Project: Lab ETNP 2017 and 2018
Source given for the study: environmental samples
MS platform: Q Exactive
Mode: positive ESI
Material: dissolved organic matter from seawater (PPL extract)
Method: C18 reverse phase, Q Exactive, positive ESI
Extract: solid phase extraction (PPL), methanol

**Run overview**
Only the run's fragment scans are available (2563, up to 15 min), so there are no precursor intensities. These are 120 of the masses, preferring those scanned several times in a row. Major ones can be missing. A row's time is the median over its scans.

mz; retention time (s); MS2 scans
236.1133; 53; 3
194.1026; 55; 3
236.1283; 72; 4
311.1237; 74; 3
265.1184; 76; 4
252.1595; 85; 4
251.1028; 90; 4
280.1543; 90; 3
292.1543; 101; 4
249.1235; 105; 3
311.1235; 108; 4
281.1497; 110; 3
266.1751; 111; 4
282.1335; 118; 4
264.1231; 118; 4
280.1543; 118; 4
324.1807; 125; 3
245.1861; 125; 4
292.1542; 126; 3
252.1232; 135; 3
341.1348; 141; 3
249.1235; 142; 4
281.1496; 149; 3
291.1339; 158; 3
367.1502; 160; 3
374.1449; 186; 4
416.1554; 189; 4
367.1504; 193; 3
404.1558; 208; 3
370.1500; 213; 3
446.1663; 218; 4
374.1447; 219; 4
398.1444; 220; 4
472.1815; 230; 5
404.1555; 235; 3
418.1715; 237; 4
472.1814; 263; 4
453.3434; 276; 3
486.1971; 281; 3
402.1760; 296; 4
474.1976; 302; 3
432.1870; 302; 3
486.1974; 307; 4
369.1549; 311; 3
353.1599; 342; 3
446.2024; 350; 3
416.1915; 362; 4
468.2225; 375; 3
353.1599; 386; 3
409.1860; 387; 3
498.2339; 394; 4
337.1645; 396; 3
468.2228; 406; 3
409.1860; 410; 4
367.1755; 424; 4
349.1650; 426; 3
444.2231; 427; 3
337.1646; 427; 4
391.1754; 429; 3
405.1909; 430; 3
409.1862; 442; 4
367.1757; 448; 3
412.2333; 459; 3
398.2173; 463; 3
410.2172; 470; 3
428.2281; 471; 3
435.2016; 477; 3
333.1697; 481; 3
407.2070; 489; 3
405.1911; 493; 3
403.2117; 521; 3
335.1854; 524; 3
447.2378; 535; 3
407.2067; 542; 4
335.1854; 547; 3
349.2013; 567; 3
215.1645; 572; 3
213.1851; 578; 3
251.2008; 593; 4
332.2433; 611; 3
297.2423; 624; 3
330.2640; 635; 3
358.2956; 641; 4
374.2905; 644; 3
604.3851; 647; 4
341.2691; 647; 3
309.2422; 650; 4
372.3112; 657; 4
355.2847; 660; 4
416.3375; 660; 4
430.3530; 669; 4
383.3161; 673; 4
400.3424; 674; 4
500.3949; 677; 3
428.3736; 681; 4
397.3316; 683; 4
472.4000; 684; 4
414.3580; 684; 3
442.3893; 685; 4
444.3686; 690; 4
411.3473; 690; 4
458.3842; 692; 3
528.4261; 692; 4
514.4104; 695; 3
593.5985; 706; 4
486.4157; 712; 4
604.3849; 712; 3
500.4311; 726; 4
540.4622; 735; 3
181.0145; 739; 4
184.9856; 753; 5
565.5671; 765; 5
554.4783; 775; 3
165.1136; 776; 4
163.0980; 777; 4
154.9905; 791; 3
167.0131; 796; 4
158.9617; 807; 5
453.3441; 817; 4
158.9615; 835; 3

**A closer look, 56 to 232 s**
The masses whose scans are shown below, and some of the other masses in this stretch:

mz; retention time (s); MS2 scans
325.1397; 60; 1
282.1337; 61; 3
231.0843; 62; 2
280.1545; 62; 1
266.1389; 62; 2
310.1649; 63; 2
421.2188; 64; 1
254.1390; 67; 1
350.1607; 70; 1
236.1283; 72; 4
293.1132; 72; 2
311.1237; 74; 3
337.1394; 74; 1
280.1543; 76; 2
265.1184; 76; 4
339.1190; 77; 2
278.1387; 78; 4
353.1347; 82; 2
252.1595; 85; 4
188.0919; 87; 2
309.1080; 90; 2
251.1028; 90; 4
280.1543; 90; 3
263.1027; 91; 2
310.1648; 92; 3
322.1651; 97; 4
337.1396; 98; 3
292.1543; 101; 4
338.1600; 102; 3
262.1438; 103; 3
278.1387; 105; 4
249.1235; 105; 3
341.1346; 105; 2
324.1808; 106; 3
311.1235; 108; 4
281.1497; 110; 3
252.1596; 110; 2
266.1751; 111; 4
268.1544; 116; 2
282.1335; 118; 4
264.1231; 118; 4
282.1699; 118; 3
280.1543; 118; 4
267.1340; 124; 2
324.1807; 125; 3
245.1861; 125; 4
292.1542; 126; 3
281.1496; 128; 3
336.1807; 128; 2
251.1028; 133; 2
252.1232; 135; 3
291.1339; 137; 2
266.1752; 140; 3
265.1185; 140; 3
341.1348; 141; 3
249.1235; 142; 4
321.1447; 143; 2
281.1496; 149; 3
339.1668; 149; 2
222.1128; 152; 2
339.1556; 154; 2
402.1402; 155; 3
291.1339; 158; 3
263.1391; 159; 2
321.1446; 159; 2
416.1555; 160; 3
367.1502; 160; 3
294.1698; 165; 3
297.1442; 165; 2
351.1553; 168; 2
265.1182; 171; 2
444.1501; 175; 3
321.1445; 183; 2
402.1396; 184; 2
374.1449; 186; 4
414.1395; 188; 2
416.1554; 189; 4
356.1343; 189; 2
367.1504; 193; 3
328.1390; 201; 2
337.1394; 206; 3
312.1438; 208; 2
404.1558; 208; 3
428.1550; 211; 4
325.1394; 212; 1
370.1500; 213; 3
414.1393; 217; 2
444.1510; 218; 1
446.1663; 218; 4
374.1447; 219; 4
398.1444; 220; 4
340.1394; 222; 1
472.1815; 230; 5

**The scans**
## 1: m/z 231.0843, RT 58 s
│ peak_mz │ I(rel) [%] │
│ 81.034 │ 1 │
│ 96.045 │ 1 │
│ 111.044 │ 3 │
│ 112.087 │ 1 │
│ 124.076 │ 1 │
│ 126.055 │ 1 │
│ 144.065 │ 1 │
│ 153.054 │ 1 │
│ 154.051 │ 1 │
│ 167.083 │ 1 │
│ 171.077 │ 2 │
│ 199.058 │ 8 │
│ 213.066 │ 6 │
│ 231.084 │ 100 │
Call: Ion formula C8H16NaO6+; adduct and structure open. A better scan would help confirm this.

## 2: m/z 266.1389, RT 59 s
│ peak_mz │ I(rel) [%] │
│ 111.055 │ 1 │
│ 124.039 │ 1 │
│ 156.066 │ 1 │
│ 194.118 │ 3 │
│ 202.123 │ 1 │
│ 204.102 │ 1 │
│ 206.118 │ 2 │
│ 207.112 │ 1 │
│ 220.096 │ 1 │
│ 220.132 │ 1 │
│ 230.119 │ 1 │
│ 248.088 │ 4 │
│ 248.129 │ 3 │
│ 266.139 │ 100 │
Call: Ion formula C14H20NO4+; adduct and structure open.
Peak assignments:
  m/z 124.039 C6H6NO2+
  m/z 156.066 C7H10NO3+
  m/z 194.118 C11H16NO2+ (C3H4O2 lost)
  m/z 202.123 C13H16NO+ (CH2O2 + H2O lost)
  m/z 204.102 C12H14NO2+ (C2H6O2 lost)
  m/z 206.118 C12H16NO2+ (C2H4O2 lost)
  m/z 220.096 C12H14NO3+ (C2H6O lost)
  m/z 220.132 C13H18NO2+ (CH2O2 lost)
  m/z 266.139 C14H20NO4+ precursor

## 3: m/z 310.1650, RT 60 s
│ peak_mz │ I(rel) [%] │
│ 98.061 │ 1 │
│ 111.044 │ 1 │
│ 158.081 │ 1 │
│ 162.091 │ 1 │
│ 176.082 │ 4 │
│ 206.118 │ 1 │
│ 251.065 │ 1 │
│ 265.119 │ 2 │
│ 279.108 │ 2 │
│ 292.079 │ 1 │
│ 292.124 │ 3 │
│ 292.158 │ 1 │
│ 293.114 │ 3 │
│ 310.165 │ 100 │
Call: Ion formula probably C16H24NO5+. This ion alone may not settle the call.

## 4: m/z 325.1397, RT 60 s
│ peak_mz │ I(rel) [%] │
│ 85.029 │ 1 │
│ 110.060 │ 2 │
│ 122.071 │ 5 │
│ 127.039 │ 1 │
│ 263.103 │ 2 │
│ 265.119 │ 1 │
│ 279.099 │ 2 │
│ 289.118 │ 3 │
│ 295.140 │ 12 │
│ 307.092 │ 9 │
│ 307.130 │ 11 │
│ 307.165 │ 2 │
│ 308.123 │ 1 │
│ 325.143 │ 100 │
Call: Mass differences fit H2O to 307.130, 2 H2O to 289.118, C2H4O2 to 265.119. Fragments with one fitting formula: 122.071 C6H8N3+, 110.060 C6H8NO+, 85.029 C4H5O2+.

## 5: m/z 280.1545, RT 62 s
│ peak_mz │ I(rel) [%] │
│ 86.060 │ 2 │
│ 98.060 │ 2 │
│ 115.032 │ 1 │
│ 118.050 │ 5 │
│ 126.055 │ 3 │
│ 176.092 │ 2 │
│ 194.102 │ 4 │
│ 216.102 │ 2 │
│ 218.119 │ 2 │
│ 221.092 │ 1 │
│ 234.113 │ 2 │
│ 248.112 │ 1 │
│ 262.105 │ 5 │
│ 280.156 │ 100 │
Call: Ion formula probably C15H22NO4+.
Peak assignments:
  m/z 86.060 C4H8NO+
  m/z 98.060 C5H8NO+
  m/z 118.050 C4H8NO3+
  m/z 126.055 C6H8NO2+
  m/z 176.092 C7H14NO4+
  m/z 216.102 C13H14NO2+
  m/z 218.119 C13H16NO2+ (C2H6O2 lost)
  m/z 234.113 C13H16NO3+ (C2H6O lost)
  m/z 280.156 C15H22NO4+ precursor

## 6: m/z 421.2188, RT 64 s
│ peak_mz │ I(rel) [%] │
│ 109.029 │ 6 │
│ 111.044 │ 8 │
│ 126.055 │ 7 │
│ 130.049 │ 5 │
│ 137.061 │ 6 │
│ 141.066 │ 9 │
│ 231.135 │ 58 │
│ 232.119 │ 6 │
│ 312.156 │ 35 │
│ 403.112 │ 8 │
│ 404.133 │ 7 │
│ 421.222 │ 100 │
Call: Fragments with one fitting formula: 141.066 C6H9N2O2+, 126.055 C6H8NO2+, 109.029 C6H5O2+.

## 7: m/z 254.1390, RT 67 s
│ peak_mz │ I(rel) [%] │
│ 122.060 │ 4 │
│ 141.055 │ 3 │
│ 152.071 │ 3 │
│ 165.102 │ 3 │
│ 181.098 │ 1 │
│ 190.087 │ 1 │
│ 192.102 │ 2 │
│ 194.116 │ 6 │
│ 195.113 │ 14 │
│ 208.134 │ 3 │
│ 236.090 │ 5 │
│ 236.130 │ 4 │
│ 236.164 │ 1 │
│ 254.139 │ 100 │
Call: Ion formula probably C13H20NO4+.

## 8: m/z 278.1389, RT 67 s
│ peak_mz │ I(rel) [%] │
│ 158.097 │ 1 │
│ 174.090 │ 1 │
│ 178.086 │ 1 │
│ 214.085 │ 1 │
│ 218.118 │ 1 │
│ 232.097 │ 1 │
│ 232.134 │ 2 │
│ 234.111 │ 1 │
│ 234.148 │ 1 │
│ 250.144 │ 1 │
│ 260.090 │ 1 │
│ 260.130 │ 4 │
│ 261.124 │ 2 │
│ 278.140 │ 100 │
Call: Ion formula C15H20NO4+; adduct and structure open.

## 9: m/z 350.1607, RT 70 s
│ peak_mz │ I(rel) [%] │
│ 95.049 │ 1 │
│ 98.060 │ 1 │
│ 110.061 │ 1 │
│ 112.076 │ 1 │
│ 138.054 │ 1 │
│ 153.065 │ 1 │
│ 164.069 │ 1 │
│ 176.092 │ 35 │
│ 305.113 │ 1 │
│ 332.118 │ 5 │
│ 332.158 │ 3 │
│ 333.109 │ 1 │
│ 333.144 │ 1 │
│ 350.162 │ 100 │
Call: Formula candidates: C10H30N3O6P2+ 0.10.

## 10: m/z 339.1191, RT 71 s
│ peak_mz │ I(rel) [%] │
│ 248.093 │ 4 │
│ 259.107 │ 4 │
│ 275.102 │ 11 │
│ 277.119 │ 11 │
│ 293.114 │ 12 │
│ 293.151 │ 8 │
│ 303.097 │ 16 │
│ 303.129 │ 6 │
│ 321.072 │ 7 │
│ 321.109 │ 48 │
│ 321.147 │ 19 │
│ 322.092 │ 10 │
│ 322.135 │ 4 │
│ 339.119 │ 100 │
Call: Ion C15H19N2O7+, likely [M+H]+ of C15H18N2O7; structure open.
Peak assignments:
  m/z 248.093 C13H14NO4+ (C2H5NO3 lost)
  m/z 259.107 C14H15N2O3+ (CH4O4 lost)
  m/z 275.102 C14H15N2O4+ (CH2O2 + H2O lost)
  m/z 277.119 C14H17N2O4+ (CH2O3 lost)
  m/z 293.114 C14H17N2O5+ (CH2O2 lost)
  m/z 303.097 C15H15N2O5+ (2 H2O lost)
  m/z 321.109 C15H17N2O6+ (H2O lost)
  m/z 322.092 C15H16NO7+ (NH3 lost)
  m/z 339.119 C15H19N2O7+ precursor

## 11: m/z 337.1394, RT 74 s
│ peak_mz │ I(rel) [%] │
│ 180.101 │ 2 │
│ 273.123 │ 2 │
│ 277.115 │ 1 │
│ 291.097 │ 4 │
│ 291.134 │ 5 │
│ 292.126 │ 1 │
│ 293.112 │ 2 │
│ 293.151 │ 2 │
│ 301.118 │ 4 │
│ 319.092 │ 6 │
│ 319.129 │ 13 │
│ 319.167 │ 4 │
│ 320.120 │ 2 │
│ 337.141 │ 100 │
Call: Ion formula probably C16H21N2O6+.
Peak assignments:
  m/z 180.101 C10H14NO2+
  m/z 273.123 C15H17N2O3+ (CH2O2 + H2O lost)
  m/z 291.097 C14H15N2O5+ (C2H6O lost)
  m/z 291.134 C15H19N2O4+ (CH2O2 lost)
  m/z 293.151 C15H21N2O4+ (CO2 lost)
  m/z 301.118 C16H17N2O4+ (2 H2O lost)
  m/z 319.129 C16H19N2O5+ (H2O lost)
  m/z 337.141 C16H21N2O6+ precursor

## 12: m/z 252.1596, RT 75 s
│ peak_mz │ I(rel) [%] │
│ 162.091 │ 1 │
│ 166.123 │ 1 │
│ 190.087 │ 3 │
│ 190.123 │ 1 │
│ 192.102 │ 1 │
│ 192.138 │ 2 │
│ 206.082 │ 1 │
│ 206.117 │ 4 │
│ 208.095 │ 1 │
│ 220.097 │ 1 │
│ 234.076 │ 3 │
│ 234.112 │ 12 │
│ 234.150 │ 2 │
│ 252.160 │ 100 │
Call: Ion formula probably C14H22NO3+.

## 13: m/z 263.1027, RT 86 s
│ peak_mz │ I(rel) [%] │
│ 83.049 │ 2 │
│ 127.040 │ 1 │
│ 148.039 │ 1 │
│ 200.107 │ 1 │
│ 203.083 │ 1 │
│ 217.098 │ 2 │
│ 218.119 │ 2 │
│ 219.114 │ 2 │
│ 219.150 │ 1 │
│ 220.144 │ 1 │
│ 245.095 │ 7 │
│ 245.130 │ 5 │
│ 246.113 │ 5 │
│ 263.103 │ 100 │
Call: Ion formula C13H15N2O4+; adduct and structure open.

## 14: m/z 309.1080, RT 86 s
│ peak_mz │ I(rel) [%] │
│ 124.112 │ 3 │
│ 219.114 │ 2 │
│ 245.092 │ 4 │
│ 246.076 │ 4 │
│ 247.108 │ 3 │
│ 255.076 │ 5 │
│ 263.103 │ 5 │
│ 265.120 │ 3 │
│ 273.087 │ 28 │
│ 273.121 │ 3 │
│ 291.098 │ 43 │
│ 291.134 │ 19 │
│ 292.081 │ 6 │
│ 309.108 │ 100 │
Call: Ion C14H17N2O6+, likely [M+H]+ of C14H16N2O6; structure open.
Peak assignments:
  m/z 124.112 C8H14N+
  m/z 245.092 C13H13N2O3+ (CH2O2 + H2O lost)
  m/z 246.076 C13H12NO4+ (CH5NO2 lost)
  m/z 247.108 C13H15N2O3+ (CH2O3 lost)
  m/z 255.076 C14H11N2O3+ (3 H2O lost)
  m/z 263.103 C13H15N2O4+ (CH2O2 lost)
  m/z 265.120 C13H17N2O4+ (CO2 lost)
  m/z 273.087 C14H13N2O4+ (2 H2O lost)
  m/z 291.098 C14H15N2O5+ (H2O lost)
  m/z 292.081 C14H14NO6+ (NH3 lost)
  m/z 309.108 C14H17N2O6+ precursor

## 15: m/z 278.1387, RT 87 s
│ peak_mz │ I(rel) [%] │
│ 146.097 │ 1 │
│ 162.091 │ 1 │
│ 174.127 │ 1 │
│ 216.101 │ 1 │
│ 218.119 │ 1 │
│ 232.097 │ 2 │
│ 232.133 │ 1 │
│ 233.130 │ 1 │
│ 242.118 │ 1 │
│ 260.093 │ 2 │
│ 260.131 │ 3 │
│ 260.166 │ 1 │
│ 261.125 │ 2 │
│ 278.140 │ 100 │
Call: Ion C15H20NO4+, likely [M+H]+ of C15H19NO4; structure open.

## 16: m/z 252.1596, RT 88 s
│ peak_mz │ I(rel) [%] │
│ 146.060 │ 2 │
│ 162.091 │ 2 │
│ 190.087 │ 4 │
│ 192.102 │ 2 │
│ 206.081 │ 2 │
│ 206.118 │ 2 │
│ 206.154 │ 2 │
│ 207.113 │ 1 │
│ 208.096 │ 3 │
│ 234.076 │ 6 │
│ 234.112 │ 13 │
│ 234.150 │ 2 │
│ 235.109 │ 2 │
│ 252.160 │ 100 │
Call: Ion formula probably C14H22NO3+.

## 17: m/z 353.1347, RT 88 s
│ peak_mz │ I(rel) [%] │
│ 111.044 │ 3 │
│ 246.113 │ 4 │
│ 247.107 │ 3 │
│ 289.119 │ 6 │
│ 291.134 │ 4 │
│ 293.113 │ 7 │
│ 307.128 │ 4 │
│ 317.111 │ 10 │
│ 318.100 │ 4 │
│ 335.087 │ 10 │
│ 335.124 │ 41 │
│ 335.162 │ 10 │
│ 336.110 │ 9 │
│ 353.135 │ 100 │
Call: Ion formula probably C16H21N2O7+. A better scan would help confirm this.
Peak assignments:
  m/z 111.044 C6H7O2+
  m/z 246.113 C14H16NO3+
  m/z 289.119 C15H17N2O4+ (CH2O2 + H2O lost)
  m/z 291.134 C15H19N2O4+ (CH2O3 lost)
  m/z 293.113 C14H17N2O5+ (C2H4O2 lost)
  m/z 307.128 C15H19N2O5+ (CH2O2 lost)
  m/z 335.124 C16H19N2O6+ (H2O lost)
  m/z 353.135 C16H21N2O7+ precursor

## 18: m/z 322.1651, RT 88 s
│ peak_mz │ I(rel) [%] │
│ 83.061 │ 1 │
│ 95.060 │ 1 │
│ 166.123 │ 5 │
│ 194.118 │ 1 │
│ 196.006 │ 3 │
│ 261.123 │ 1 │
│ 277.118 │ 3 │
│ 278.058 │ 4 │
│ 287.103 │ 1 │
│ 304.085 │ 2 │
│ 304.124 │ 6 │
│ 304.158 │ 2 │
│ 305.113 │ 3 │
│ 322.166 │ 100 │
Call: Ion formula probably C17H24NO5+. A better scan would help confirm this.

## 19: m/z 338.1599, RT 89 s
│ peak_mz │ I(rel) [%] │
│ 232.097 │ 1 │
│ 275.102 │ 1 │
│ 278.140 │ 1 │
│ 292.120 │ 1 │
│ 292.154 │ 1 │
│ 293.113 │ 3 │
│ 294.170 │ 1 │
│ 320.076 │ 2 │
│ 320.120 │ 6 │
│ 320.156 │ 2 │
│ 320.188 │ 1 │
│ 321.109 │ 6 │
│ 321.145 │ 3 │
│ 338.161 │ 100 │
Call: Ion formula probably C17H24NO6+. A better scan would help confirm this.

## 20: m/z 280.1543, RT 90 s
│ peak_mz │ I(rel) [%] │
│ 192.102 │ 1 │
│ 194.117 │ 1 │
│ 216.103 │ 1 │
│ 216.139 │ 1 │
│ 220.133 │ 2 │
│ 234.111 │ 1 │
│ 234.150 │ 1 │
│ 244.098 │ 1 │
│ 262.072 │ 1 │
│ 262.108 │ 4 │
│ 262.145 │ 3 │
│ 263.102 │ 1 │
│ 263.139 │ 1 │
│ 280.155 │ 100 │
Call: Ion formula C15H22NO4+; adduct and structure open.
Peak assignments:
  m/z 192.102 C11H14NO2+ (C4H8O2 lost)
  m/z 194.117 C11H16NO2+ (C4H6O2 lost)
  m/z 216.103 C13H14NO2+
  m/z 216.139 C14H18NO+ (CH2O2 + H2O lost)
  m/z 220.133 C13H18NO2+ (C2H4O2 lost)
  m/z 234.150 C14H20NO2+ (CH2O2 lost)
  m/z 262.145 C15H20NO3+ (H2O lost)
  m/z 280.155 C15H22NO4+ precursor

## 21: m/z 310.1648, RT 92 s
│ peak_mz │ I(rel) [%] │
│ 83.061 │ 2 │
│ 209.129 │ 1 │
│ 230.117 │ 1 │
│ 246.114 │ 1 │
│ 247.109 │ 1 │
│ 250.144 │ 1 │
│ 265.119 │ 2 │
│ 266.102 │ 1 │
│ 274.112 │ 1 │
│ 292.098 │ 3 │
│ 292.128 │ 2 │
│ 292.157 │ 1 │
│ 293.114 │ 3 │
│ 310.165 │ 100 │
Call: Ion formula probably C16H24NO5+. This ion alone may not settle the call.

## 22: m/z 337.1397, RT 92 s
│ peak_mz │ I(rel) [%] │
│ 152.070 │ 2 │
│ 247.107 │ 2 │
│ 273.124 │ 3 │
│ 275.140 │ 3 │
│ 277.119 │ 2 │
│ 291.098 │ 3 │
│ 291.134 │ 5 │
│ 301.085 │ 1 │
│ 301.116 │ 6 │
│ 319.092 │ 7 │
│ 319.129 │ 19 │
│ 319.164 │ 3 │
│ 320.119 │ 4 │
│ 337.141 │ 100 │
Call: Ion formula probably C16H21N2O6+.
Peak assignments:
  m/z 152.070 C8H10NO2+
  m/z 247.107 C13H15N2O3+ (C3H6O3 lost)
  m/z 273.124 C15H17N2O3+ (CH2O2 + H2O lost)
  m/z 275.140 C15H19N2O3+ (CH2O3 lost)
  m/z 277.119 C14H17N2O4+ (C2H4O2 lost)
  m/z 291.098 C14H15N2O5+ (C2H6O lost)
  m/z 291.134 C15H19N2O4+ (CH2O2 lost)
  m/z 319.129 C16H19N2O5+ (H2O lost)
  m/z 337.141 C16H21N2O6+ precursor

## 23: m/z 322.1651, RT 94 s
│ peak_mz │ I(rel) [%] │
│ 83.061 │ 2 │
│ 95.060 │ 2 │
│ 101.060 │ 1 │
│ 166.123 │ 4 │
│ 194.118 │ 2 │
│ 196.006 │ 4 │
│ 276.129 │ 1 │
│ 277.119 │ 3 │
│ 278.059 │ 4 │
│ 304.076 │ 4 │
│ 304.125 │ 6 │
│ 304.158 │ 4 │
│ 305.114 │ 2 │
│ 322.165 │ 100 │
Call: Ion formula probably C17H24NO5+. A better scan would help confirm this.

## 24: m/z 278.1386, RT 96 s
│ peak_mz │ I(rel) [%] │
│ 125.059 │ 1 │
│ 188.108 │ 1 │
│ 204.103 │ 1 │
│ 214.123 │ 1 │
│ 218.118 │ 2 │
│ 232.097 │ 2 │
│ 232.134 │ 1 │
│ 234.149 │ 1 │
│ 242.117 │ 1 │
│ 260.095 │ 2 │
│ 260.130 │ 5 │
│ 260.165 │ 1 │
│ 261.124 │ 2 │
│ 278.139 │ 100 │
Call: Ion C15H20NO4+, likely [M+H]+ of C15H19NO4; structure open.
Peak assignments:
  m/z 125.059 C7H9O2+
  m/z 188.108 C12H14NO+ (C3H6O3 lost)
  m/z 204.103 C12H14NO2+ (C3H6O2 lost)
  m/z 214.123 C14H16NO+ (CH2O2 + H2O lost)
  m/z 218.118 C13H16NO2+ (C2H4O2 lost)
  m/z 232.097 C13H14NO3+ (C2H6O lost)
  m/z 232.134 C14H18NO2+ (CH2O2 lost)
  m/z 234.149 C14H20NO2+ (CO2 lost)
  m/z 242.117 C15H16NO2+ (2 H2O lost)
  m/z 278.139 C15H20NO4+ precursor

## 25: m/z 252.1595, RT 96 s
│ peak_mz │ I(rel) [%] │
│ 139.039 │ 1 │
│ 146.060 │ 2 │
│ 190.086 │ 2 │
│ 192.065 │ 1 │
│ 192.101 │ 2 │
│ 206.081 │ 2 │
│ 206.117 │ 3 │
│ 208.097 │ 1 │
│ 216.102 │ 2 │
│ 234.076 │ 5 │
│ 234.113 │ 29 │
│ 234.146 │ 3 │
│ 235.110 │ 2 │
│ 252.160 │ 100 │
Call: Ion formula probably C14H22NO3+.

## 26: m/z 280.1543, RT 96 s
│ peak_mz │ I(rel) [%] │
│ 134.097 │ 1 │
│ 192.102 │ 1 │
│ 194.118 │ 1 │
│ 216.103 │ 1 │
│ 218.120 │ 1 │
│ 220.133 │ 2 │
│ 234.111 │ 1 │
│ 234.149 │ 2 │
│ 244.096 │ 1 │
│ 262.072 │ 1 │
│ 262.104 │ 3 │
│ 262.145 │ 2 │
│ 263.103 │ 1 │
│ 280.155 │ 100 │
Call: Ion formula C15H22NO4+; adduct and structure open. A better scan would help confirm this.

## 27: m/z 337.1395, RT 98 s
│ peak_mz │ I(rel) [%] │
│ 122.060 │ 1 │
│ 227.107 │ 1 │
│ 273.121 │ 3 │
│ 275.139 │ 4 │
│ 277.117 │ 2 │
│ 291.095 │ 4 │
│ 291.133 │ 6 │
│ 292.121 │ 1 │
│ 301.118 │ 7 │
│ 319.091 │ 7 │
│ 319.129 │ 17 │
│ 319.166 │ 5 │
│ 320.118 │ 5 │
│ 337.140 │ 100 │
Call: Ion C16H21N2O6+, likely [M+H]+ of C16H20N2O6; structure open. A better scan would help confirm this.
Peak assignments:
  m/z 122.060 C7H8NO+
  m/z 227.107 C15H15O2+
  m/z 273.121 C12H19NO6+•
  m/z 275.139 C15H19N2O3+ (CH2O3 lost)
  m/z 291.133 C15H19N2O4+ (CH2O2 lost)
  m/z 301.118 C16H17N2O4+ (2 H2O lost)
  m/z 319.129 C16H19N2O5+ (H2O lost)
  m/z 337.140 C16H21N2O6+ precursor

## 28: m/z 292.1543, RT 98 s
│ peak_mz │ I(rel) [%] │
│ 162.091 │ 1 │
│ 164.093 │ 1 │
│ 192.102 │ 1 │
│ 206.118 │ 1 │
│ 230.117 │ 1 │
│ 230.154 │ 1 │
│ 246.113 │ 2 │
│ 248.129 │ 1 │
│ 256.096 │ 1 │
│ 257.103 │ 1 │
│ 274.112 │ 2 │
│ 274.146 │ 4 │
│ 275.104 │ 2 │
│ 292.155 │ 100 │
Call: Ion formula C16H22NO4+; adduct and structure open.

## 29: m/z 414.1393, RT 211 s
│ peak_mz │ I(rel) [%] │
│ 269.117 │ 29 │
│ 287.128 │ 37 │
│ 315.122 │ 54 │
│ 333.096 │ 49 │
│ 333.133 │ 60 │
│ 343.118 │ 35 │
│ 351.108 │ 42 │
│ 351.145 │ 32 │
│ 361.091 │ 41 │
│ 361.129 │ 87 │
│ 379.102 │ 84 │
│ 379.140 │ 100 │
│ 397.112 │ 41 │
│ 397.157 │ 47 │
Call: Ion C18H24NO10+, likely [M+NH4]+ of C18H20O10; structure open.
Peak assignments:
  m/z 269.117 C17H17O3+
  m/z 287.128 C17H19O4+
  m/z 333.096 C17H17O7+
  m/z 351.108 C17H19O8+ (CH5NO2 lost)
  m/z 361.091 C18H17O8+ (2 H2O + NH3 lost)
  m/z 379.102 C18H19O9+ (H2O + NH3 lost)
  m/z 397.112 C18H21O10+ (NH3 lost)

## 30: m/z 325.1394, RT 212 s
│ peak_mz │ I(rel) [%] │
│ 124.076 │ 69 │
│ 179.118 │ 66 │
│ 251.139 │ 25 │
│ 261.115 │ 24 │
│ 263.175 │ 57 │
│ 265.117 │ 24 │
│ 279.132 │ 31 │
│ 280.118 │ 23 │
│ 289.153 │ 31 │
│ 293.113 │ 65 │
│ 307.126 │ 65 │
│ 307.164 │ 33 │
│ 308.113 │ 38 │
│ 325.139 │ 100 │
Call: Ion C15H21N2O6+, likely [M+H]+ of C15H20N2O6; structure open. A better scan would help confirm this.
Peak assignments:
  m/z 124.076 C7H10NO+
  m/z 179.118 C10H15N2O+
  m/z 251.139 C13H19N2O3+ (C2H2O3 lost)
  m/z 265.117 C13H17N2O4+ (C2H4O2 lost)
  m/z 280.118 C14H18NO5+ (CH3NO lost)
  m/z 293.113 C14H17N2O5+ (CH4O lost)
  m/z 308.113 C15H18NO6+ (NH3 lost)
  m/z 325.139 C15H21N2O6+ precursor

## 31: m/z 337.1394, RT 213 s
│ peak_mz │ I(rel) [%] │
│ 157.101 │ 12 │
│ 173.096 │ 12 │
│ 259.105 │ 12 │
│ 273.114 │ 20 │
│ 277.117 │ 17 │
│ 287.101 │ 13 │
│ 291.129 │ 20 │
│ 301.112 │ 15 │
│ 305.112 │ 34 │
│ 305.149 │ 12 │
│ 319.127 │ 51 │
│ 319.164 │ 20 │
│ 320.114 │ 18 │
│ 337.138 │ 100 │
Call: Ion formula C16H21N2O6+; adduct and structure open. A better scan would help confirm this.
Peak assignments:
  m/z 157.101 C12H13+
  m/z 173.096 C12H13O+
  m/z 259.105 C11H17NO6+•
  m/z 305.112 C15H17N2O5+ (CH4O lost)
  m/z 320.114 C16H18NO6+ (NH3 lost)
  m/z 337.138 C16H21N2O6+ precursor

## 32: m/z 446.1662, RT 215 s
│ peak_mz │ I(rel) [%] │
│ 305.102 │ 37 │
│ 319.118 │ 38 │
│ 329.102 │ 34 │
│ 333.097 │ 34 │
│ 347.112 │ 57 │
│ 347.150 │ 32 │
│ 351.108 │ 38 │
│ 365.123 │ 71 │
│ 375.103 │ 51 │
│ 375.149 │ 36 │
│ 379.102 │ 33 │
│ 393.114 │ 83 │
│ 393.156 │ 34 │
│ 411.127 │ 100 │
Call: Ion formula C19H28NO11+; adduct and structure open.
Peak assignments:
  m/z 305.102 C16H17O6+
  m/z 319.118 C17H19O6+
  m/z 329.102 C18H17O6+
  m/z 333.097 C17H17O7+
  m/z 347.112 C18H19O7+
  m/z 351.108 C17H19O8+
  m/z 365.123 C18H21O8+
  m/z 379.102 C18H19O9+

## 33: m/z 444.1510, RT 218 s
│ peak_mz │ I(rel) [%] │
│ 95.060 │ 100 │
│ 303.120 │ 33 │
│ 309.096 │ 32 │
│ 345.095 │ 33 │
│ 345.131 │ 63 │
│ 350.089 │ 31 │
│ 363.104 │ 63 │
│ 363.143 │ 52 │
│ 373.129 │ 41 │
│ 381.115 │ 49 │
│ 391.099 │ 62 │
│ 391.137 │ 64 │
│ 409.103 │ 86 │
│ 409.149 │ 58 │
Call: Ion formula C19H26NO11+; adduct and structure open. A better scan would help confirm this.

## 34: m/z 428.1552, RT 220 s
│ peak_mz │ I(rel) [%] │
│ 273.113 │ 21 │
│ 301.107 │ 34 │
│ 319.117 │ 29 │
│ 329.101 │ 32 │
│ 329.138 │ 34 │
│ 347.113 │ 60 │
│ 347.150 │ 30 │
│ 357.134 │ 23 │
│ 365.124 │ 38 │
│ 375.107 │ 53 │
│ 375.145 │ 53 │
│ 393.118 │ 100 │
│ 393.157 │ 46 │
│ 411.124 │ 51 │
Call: Ion C19H26NO10+, likely [M+NH4]+ of C19H22O10; structure open.
Peak assignments:
  m/z 273.113 C16H17O4+
  m/z 301.107 C17H17O5+
  m/z 319.117 C17H19O6+
  m/z 329.101 C18H17O6+
  m/z 347.113 C18H19O7+
  m/z 365.124 C18H21O8+ (CH5NO2 lost)
  m/z 375.107 C19H19O8+ (2 H2O + NH3 lost)
  m/z 393.118 C19H21O9+ (H2O + NH3 lost)

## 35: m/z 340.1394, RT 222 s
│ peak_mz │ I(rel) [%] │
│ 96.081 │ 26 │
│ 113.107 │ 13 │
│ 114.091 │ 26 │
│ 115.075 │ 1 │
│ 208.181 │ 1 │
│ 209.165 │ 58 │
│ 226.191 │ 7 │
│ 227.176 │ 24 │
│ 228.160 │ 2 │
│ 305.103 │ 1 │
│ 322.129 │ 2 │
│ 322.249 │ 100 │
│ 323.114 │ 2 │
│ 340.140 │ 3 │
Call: Ion formula C16H22NO7+; adduct and structure open. A better scan would help confirm this. Much of the strong signal is not assigned to this ion.

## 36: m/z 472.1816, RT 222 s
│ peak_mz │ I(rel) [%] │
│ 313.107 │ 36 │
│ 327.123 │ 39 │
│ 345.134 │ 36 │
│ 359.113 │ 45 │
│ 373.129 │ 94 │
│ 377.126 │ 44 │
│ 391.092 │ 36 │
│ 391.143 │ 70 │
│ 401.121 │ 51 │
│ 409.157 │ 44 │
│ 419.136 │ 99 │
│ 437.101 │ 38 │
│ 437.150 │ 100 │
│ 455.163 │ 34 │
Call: Ion formula C21H30NO11+; adduct and structure open.
Peak assignments:
  m/z 313.107 C18H17O5+
  m/z 327.123 C19H19O5+
  m/z 345.134 C19H21O6+
  m/z 359.113 C19H19O7+
  m/z 373.129 C20H21O7+
  m/z 409.157 C16H27NO11+•

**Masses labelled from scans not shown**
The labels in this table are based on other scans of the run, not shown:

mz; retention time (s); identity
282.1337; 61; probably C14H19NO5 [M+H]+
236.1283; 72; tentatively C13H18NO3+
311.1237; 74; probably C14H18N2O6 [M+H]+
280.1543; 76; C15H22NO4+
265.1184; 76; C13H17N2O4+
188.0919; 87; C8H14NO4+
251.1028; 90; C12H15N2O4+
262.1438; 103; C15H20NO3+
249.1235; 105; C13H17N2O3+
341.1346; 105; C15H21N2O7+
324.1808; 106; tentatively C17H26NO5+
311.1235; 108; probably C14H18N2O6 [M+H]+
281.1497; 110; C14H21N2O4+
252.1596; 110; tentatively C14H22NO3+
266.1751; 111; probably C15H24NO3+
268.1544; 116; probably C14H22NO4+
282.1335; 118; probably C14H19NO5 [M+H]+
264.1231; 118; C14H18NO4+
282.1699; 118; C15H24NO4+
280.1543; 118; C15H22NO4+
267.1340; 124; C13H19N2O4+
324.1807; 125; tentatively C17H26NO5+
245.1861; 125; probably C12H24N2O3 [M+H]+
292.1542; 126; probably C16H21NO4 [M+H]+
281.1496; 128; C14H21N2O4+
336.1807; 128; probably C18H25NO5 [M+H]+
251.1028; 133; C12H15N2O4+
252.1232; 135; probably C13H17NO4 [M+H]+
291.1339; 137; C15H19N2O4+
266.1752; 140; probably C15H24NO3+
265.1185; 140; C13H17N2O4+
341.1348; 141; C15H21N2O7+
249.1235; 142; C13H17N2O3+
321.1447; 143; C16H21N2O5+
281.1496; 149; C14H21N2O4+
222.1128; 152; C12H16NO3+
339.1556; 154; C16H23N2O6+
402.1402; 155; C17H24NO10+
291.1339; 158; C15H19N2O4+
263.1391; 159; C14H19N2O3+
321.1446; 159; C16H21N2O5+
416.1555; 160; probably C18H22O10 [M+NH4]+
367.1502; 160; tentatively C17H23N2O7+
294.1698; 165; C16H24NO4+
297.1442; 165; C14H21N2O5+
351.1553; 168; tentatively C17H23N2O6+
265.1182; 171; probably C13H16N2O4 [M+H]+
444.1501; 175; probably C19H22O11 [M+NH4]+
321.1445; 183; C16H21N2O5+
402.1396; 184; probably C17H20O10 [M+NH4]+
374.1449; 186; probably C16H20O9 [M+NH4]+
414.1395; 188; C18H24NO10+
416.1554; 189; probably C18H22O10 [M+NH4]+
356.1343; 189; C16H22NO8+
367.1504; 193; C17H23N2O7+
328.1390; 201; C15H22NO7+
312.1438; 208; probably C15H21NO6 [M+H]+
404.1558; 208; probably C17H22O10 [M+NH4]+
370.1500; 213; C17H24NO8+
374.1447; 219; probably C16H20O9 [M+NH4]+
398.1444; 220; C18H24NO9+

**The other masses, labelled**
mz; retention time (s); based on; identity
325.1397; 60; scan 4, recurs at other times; unassigned (perhaps background, or a peak's tail)
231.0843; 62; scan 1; probably C8H16NaO6+
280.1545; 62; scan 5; tentatively C15H22NO4+
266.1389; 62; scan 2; C14H20NO4+
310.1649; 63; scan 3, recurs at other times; tentatively C16H24NO5+ (perhaps background, or a peak's tail)
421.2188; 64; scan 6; unassigned
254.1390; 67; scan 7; tentatively C13H20NO4+
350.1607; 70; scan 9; unassigned
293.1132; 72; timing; probably [M+H-H2O]+ of the molecule that gives 311.1237 (C14H18N2O6)
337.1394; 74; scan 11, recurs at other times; tentatively C16H21N2O6+ (perhaps background, or a peak's tail)
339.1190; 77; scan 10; probably C15H18N2O7 [M+H]+
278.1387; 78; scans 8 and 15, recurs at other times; probably C15H19NO4 [M+H]+ (perhaps background, or a peak's tail)
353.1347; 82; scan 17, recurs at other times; tentatively C16H21N2O7+ (perhaps background, or a peak's tail)
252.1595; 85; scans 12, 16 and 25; tentatively C14H22NO3+
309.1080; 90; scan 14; probably C14H16N2O6 [M+H]+
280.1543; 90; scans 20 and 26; C15H22NO4+
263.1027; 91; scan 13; probably C13H15N2O4+
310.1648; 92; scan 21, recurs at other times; tentatively C16H24NO5+ (perhaps background, or a peak's tail)
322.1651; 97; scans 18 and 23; tentatively C17H24NO5+
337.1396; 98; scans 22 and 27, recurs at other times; probably C16H20N2O6 [M+H]+ (perhaps background, or a peak's tail)
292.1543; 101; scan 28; probably C16H22NO4+
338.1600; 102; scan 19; tentatively C17H24NO6+
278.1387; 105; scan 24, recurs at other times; probably C15H19NO4 [M+H]+ (perhaps background, or a peak's tail)
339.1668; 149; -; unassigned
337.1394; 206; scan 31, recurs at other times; probably C16H21N2O6+ (perhaps background, or a peak's tail)
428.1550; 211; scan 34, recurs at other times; probably C19H22O10 [M+NH4]+ (perhaps background, or a peak's tail)
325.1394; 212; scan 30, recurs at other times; probably C15H20N2O6 [M+H]+ (perhaps background, or a peak's tail)
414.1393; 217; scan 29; probably C18H20O10 [M+NH4]+
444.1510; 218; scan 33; probably C19H26NO11+
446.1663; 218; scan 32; C19H28NO11+
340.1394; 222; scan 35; probably C16H22NO7+ (the spectrum may be mixed)
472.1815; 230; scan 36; C21H30NO11+

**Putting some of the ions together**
- At 74 s, 2 masses probably come from one molecule, C14H18N2O6: 311.1237 [M+H]+ and 293.1132 [M+H-H2O]+.